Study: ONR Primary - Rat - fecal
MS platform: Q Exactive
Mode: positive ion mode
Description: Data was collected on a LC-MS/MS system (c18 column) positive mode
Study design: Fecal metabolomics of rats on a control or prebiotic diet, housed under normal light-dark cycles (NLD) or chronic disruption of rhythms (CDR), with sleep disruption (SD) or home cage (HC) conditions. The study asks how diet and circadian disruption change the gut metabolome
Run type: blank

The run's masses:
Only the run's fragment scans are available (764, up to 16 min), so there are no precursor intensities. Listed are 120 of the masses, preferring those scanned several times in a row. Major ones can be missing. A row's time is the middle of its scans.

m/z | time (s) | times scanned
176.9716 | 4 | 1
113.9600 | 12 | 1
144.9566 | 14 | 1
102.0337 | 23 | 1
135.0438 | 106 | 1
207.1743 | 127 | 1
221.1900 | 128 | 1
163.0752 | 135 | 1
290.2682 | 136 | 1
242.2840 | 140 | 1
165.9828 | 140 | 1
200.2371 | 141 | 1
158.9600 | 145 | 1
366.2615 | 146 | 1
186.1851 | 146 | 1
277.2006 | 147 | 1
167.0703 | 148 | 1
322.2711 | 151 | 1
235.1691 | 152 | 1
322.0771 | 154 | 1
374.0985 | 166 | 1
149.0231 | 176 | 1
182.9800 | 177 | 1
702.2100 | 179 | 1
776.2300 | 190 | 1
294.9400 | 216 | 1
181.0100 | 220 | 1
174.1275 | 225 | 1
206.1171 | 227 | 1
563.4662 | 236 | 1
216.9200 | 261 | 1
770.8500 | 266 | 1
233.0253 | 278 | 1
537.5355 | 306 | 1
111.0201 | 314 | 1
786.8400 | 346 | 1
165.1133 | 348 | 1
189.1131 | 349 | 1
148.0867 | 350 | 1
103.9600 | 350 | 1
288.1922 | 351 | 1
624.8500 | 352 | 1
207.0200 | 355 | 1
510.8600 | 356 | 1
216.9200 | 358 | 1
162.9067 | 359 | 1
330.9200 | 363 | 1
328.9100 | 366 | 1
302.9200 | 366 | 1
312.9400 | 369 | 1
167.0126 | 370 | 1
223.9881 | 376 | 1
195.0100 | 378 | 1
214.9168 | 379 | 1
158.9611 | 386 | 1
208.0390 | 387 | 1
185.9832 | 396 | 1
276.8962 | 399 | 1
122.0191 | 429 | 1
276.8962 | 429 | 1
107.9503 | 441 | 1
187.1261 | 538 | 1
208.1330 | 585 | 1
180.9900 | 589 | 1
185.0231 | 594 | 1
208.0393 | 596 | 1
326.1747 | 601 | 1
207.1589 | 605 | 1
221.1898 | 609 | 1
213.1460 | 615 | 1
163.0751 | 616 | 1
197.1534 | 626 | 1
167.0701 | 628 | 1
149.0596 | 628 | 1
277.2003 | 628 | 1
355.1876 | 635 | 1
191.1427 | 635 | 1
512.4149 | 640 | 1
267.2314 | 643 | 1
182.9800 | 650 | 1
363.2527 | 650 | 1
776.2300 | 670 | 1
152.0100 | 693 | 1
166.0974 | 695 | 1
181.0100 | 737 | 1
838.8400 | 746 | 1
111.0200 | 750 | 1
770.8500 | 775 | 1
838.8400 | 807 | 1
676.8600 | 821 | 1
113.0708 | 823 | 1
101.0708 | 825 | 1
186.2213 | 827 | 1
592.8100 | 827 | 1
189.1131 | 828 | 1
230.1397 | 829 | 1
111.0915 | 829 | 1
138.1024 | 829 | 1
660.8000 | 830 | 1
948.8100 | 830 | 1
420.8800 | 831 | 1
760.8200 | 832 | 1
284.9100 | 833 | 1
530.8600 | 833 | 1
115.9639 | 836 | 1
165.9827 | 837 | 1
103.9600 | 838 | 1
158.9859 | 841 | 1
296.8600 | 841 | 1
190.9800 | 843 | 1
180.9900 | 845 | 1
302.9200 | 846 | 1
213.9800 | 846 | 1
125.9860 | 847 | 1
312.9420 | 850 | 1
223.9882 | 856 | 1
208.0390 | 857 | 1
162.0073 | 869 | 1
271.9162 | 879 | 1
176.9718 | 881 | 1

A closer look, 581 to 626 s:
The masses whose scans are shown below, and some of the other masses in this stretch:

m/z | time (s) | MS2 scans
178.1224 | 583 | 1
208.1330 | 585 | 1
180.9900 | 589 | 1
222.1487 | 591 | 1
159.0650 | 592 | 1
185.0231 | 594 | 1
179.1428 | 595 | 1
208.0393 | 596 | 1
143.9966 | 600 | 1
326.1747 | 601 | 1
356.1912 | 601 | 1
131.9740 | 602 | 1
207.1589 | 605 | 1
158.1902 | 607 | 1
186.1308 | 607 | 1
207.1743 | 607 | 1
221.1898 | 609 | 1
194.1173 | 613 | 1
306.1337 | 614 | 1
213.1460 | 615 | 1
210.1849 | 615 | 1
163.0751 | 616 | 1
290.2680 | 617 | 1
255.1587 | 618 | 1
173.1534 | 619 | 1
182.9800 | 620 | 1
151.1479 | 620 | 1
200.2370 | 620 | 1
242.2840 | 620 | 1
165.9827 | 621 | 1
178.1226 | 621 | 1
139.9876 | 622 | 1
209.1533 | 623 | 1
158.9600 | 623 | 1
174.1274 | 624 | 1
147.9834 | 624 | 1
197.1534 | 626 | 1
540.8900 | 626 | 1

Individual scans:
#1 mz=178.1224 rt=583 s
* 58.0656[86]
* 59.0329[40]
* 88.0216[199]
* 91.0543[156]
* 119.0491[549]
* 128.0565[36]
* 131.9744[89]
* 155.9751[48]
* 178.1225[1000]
Composition C11H16NO+; not identified further.
Ranked candidates for C11H16NO [M]+: 0.23 trimethyl(phenacyl)azanium, C[N+](C)(C)CC(=O)c1ccccc1; 0.18 (3-formylphenyl)methyl-trimethylazanium, C[N+](C)(C)Cc1cccc(C=O)c1; 0.17 (2-formylphenyl)methyl-trimethylazanium, C[N+](C)(C)Cc1ccccc1C=O; 0.04 (4-formylphenyl)methyl-trimethylazanium, C[N+](C)(C)Cc1ccc(C=O)cc1; 0.38 other
Assigned peaks: 58.0656 C3H8N+; 91.0543 C7H7+ (loss of C4H9NO); 119.0491 C8H7O+ (loss of C3H9N); 178.1225 C11H16NO+ precursor

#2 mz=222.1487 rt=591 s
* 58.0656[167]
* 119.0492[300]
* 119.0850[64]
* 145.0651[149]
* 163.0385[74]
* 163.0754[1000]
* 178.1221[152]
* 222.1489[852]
Composition C13H20NO2+; not identified further.
Assigned peaks: 58.0656 C3H8N+; 119.0492 C8H7O+; 119.0850 C9H11+; 145.0651 C10H9O+; 163.0754 C10H11O2+ (loss of C3H9N); 178.1221 C11H16NO+ (loss of C2H4O); 222.1489 C13H20NO2+ precursor

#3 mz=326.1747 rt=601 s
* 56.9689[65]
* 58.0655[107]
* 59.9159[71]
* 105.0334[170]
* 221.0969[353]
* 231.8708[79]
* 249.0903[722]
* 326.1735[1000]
Composition C20H24NO3+; not identified further.
Assigned peaks: 58.0655 C3H8N+; 105.0334 C7H5O+; 221.0969 C16H13O+; 249.0903 C17H13O2+; 326.1735 C20H24NO3+ precursor

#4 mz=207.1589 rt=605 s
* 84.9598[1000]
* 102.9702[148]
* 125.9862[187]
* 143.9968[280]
Composition C10H23O4+; not identified further. This scan alone may not settle the call. Some main peaks are unassigned, so the spectrum may be mixed.

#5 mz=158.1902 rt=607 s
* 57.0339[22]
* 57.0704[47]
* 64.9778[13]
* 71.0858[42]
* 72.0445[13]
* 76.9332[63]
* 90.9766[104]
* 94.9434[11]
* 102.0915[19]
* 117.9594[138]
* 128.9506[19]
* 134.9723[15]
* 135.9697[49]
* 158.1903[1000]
Tentative composition C10H24N+.

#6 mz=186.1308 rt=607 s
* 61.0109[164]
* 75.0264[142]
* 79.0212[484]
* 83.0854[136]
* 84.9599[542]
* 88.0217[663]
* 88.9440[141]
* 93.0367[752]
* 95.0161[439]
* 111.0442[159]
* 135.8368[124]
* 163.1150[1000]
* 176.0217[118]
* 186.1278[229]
No confident match or formula.

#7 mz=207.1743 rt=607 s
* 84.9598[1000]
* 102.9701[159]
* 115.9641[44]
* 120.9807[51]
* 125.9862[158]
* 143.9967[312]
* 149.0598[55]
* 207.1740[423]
Tentative composition C14H23O+. The call may need more than this one scan. Some main peaks are unassigned, so the spectrum may be mixed.

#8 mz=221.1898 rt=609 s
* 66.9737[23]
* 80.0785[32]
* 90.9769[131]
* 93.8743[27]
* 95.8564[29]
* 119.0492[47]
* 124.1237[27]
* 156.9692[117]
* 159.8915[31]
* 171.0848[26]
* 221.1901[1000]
Likely inorganic or metal-containing ion. This scan alone may not settle the call.

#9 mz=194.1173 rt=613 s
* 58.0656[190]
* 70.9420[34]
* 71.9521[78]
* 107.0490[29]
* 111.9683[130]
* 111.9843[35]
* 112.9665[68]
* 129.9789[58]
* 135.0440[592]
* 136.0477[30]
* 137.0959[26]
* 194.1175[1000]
Ion C11H16NO2+, likely [M]+ of C11H16NO2; structure open.
Ranked candidates for C11H16NO2 [M]+: 0.32 (4-carboxyphenyl)methyl-trimethylazanium, C[N+](C)(C)Cc1ccc(C(=O)O)cc1; 0.68 other
Assigned peaks: 58.0656 C3H8N+; 107.0490 C7H7O+ (loss of C4H9NO); 135.0440 C8H7O2+ (loss of C3H9N); 137.0959 C9H13O+ (loss of C2H3NO); 194.1175 C11H16NO2+ precursor

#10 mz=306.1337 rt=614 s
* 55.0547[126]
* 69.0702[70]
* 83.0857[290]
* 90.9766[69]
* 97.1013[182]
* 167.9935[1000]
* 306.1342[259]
Tentative composition C17H24NS2+.
Assigned peaks: 55.0547 C4H7+; 69.0702 C5H9+; 83.0857 C6H11+; 97.1013 C7H13+; 167.9935 C7H6NS2+; 306.1342 C17H24NS2+ precursor

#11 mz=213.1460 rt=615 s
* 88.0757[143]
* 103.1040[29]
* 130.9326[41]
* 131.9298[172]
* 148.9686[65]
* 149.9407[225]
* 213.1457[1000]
Likely inorganic or metal-containing ion.

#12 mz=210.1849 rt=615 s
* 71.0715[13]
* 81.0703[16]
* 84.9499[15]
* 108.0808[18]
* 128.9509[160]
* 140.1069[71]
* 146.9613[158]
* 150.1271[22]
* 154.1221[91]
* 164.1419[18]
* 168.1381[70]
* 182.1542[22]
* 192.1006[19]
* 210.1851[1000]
Tentative composition C13H24NO+. This scan alone may not settle the call.

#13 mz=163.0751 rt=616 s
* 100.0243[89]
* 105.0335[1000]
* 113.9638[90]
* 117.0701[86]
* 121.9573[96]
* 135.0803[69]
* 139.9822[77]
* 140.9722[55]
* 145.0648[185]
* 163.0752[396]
Composition C10H11O2+; not identified further.
Ranked candidates for C10H10O2 [M+H]+: 0.29 Allyl benzoate, C=CCOC(=O)c1ccccc1; 0.17 Benzoylacetone, CC(=O)CC(=O)c1ccccc1; 0.54 other
Assigned peaks: 105.0335 C7H5O+ (loss of C3H6O); 117.0701 C9H9+ (loss of CH2O2); 135.0803 C9H11O+ (loss of CO); 145.0648 C10H9O+ (loss of H2O); 163.0752 C10H11O2+ precursor

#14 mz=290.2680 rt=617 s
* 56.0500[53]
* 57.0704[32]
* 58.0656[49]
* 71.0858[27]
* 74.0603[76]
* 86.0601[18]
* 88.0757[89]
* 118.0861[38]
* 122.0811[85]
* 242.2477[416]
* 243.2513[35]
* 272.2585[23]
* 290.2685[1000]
Composition C16H36NO3+; not identified further.
Assigned peaks: 56.0500 C3H6N+; 57.0704 C4H9+; 58.0656 C3H8N+; 71.0858 C5H11+; 74.0603 C3H8NO+; 86.0601 C4H8NO+; 88.0757 C4H10NO+; 118.0861 C5H12NO2+; 122.0811 C4H12NO3+; 242.2477 C15H32NO+ (loss of CH4O2); 272.2585 C16H34NO2+ (loss of H2O); 290.2685 C16H36NO3+ precursor

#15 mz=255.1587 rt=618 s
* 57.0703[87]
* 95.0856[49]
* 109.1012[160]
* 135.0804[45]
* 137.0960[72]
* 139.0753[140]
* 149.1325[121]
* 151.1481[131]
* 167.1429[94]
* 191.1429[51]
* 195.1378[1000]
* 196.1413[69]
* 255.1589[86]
Composition C14H23O4+; not identified further.
Assigned peaks: 57.0703 C4H9+; 95.0856 C7H11+; 109.1012 C8H13+; 135.0804 C9H11O+; 137.0960 C9H13O+; 139.0753 C8H11O2+; 149.1325 C11H17+; 151.1481 C11H19+; 167.1429 C11H19O+ (loss of C3H4O3); 191.1429 C13H19O+ (loss of CH2O2 + H2O); 195.1378 C12H19O2+ (loss of C2H4O2); 255.1589 C14H23O4+ precursor

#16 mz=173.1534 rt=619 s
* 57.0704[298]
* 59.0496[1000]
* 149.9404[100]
Ion C10H21O2+, likely [M+H]+ of C10H20O2; structure open.
Ranked candidates for C10H20O2 [M+H]+: 0.26 Heptanal propyleneglycol acetal, CCCCCCC1OCC(C)O1; 0.74 other
Assigned peaks: 57.0704 C4H9+; 59.0496 C3H7O+

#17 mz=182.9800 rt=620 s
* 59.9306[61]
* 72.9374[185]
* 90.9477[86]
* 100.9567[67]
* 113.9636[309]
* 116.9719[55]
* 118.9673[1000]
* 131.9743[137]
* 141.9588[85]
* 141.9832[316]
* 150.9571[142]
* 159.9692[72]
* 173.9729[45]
Likely inorganic or metal-containing ion.

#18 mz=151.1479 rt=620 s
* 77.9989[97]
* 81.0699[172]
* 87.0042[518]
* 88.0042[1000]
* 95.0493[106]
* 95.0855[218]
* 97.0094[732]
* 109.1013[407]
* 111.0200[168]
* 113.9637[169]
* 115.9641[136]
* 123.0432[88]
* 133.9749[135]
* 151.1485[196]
Tentative composition C11H19+. Some main peaks are unassigned, so the spectrum may be mixed.

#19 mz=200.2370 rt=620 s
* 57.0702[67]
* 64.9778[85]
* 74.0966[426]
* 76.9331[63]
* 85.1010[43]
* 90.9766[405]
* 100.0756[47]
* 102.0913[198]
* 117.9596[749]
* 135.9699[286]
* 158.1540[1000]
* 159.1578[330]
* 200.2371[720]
Composition C13H30N+; not identified further. Some main peaks are unassigned, so the spectrum may be mixed.

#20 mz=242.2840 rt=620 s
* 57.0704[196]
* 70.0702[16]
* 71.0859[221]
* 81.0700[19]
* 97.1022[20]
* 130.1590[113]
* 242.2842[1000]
Composition C16H36N+; not identified further. Likely class: Organonitrogen compounds.
Assigned peaks: 57.0704 C4H9+; 71.0859 C5H11+; 97.1022 C7H13+; 130.1590 C8H20N+; 242.2842 C16H36N+ precursor

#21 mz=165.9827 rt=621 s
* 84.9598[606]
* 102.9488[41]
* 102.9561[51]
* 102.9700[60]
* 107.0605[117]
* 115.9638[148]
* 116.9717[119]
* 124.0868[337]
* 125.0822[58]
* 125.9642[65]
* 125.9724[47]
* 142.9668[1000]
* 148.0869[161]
Likely inorganic or metal-containing ion.

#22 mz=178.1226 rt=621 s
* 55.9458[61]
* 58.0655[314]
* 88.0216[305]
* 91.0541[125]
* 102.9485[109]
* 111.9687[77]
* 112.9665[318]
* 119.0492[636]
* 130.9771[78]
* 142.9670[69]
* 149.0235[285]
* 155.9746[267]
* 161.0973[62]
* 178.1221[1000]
Ion C11H16NO+, likely [M+H]+ of C11H15NO; structure open.

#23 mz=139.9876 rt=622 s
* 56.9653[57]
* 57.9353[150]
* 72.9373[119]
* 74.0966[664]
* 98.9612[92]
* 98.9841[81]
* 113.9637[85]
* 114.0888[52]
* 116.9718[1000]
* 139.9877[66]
Likely inorganic or metal-containing ion. This scan alone may not settle the call.

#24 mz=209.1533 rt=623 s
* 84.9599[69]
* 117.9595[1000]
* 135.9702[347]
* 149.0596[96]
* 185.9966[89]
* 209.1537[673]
Likely inorganic or metal-containing ion. This scan alone may not settle the call.

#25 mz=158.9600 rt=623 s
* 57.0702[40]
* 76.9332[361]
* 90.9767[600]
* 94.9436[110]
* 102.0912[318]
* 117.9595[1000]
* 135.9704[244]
Likely inorganic or metal-containing ion.

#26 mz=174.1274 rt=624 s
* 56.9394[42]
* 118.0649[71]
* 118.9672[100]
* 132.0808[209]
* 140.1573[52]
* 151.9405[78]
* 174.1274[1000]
Composition C12H16N+; not identified further.
Ranked candidates for C12H15N [M+H]+: 0.37 2,2,4-Trimethyl-1,2-dihydroquinoline, CC1=CC(C)(C)Nc2ccccc21; 0.63 other
Assigned peaks: 118.0649 C8H8N+ (loss of C4H8); 132.0808 C9H10N+ (loss of C3H6); 174.1274 C12H16N+ precursor

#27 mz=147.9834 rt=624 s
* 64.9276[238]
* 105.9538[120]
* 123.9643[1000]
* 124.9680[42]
Likely inorganic or metal-containing ion.

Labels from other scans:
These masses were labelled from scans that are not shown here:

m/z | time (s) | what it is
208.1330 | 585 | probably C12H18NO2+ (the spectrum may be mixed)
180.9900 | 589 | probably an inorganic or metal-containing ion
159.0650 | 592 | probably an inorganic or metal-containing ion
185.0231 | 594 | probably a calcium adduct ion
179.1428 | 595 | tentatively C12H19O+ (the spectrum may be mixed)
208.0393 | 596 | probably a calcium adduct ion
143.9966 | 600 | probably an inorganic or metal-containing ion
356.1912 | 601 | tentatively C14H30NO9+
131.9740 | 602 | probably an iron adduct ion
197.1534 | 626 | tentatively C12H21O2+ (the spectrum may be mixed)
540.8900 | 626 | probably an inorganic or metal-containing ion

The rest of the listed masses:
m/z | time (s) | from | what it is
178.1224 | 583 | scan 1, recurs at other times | C11H16NO+ (perhaps background, or a peak's tail)
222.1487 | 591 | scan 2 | C13H20NO2+
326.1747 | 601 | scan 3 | C20H24NO3+
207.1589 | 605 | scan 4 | probably C10H23O4+ (the spectrum may be mixed)
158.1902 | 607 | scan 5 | tentatively C10H24N+
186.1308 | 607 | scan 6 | unassigned
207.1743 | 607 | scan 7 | tentatively C14H23O+ (the spectrum may be mixed)
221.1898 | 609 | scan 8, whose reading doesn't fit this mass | unassigned
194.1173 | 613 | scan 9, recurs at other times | probably C11H16NO2 [M]+ (perhaps background, or a peak's tail)
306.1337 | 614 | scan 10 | tentatively C17H24NS2+
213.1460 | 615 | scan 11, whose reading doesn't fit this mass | unassigned
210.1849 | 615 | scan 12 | tentatively C13H24NO+
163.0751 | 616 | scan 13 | C10H11O2+
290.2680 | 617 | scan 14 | C16H36NO3+
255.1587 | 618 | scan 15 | C14H23O4+
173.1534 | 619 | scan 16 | probably C10H20O2 [M+H]+
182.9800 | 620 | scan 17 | probably an inorganic or metal-containing ion
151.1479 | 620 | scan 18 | tentatively C11H19+ (the spectrum may be mixed)
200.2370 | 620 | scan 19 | probably C13H30N+ (the spectrum may be mixed)
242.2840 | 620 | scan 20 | C16H36N+
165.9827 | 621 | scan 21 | probably an inorganic or metal-containing ion
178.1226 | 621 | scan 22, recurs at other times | probably C11H15NO [M+H]+ (perhaps background, or a peak's tail)
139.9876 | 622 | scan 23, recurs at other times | probably an inorganic or metal-containing ion (perhaps background, or a peak's tail)
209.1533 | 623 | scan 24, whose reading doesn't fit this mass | unassigned
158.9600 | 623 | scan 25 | probably an inorganic or metal-containing ion
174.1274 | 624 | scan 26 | C12H16N+
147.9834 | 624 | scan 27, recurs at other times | probably an inorganic or metal-containing ion (perhaps background, or a peak's tail)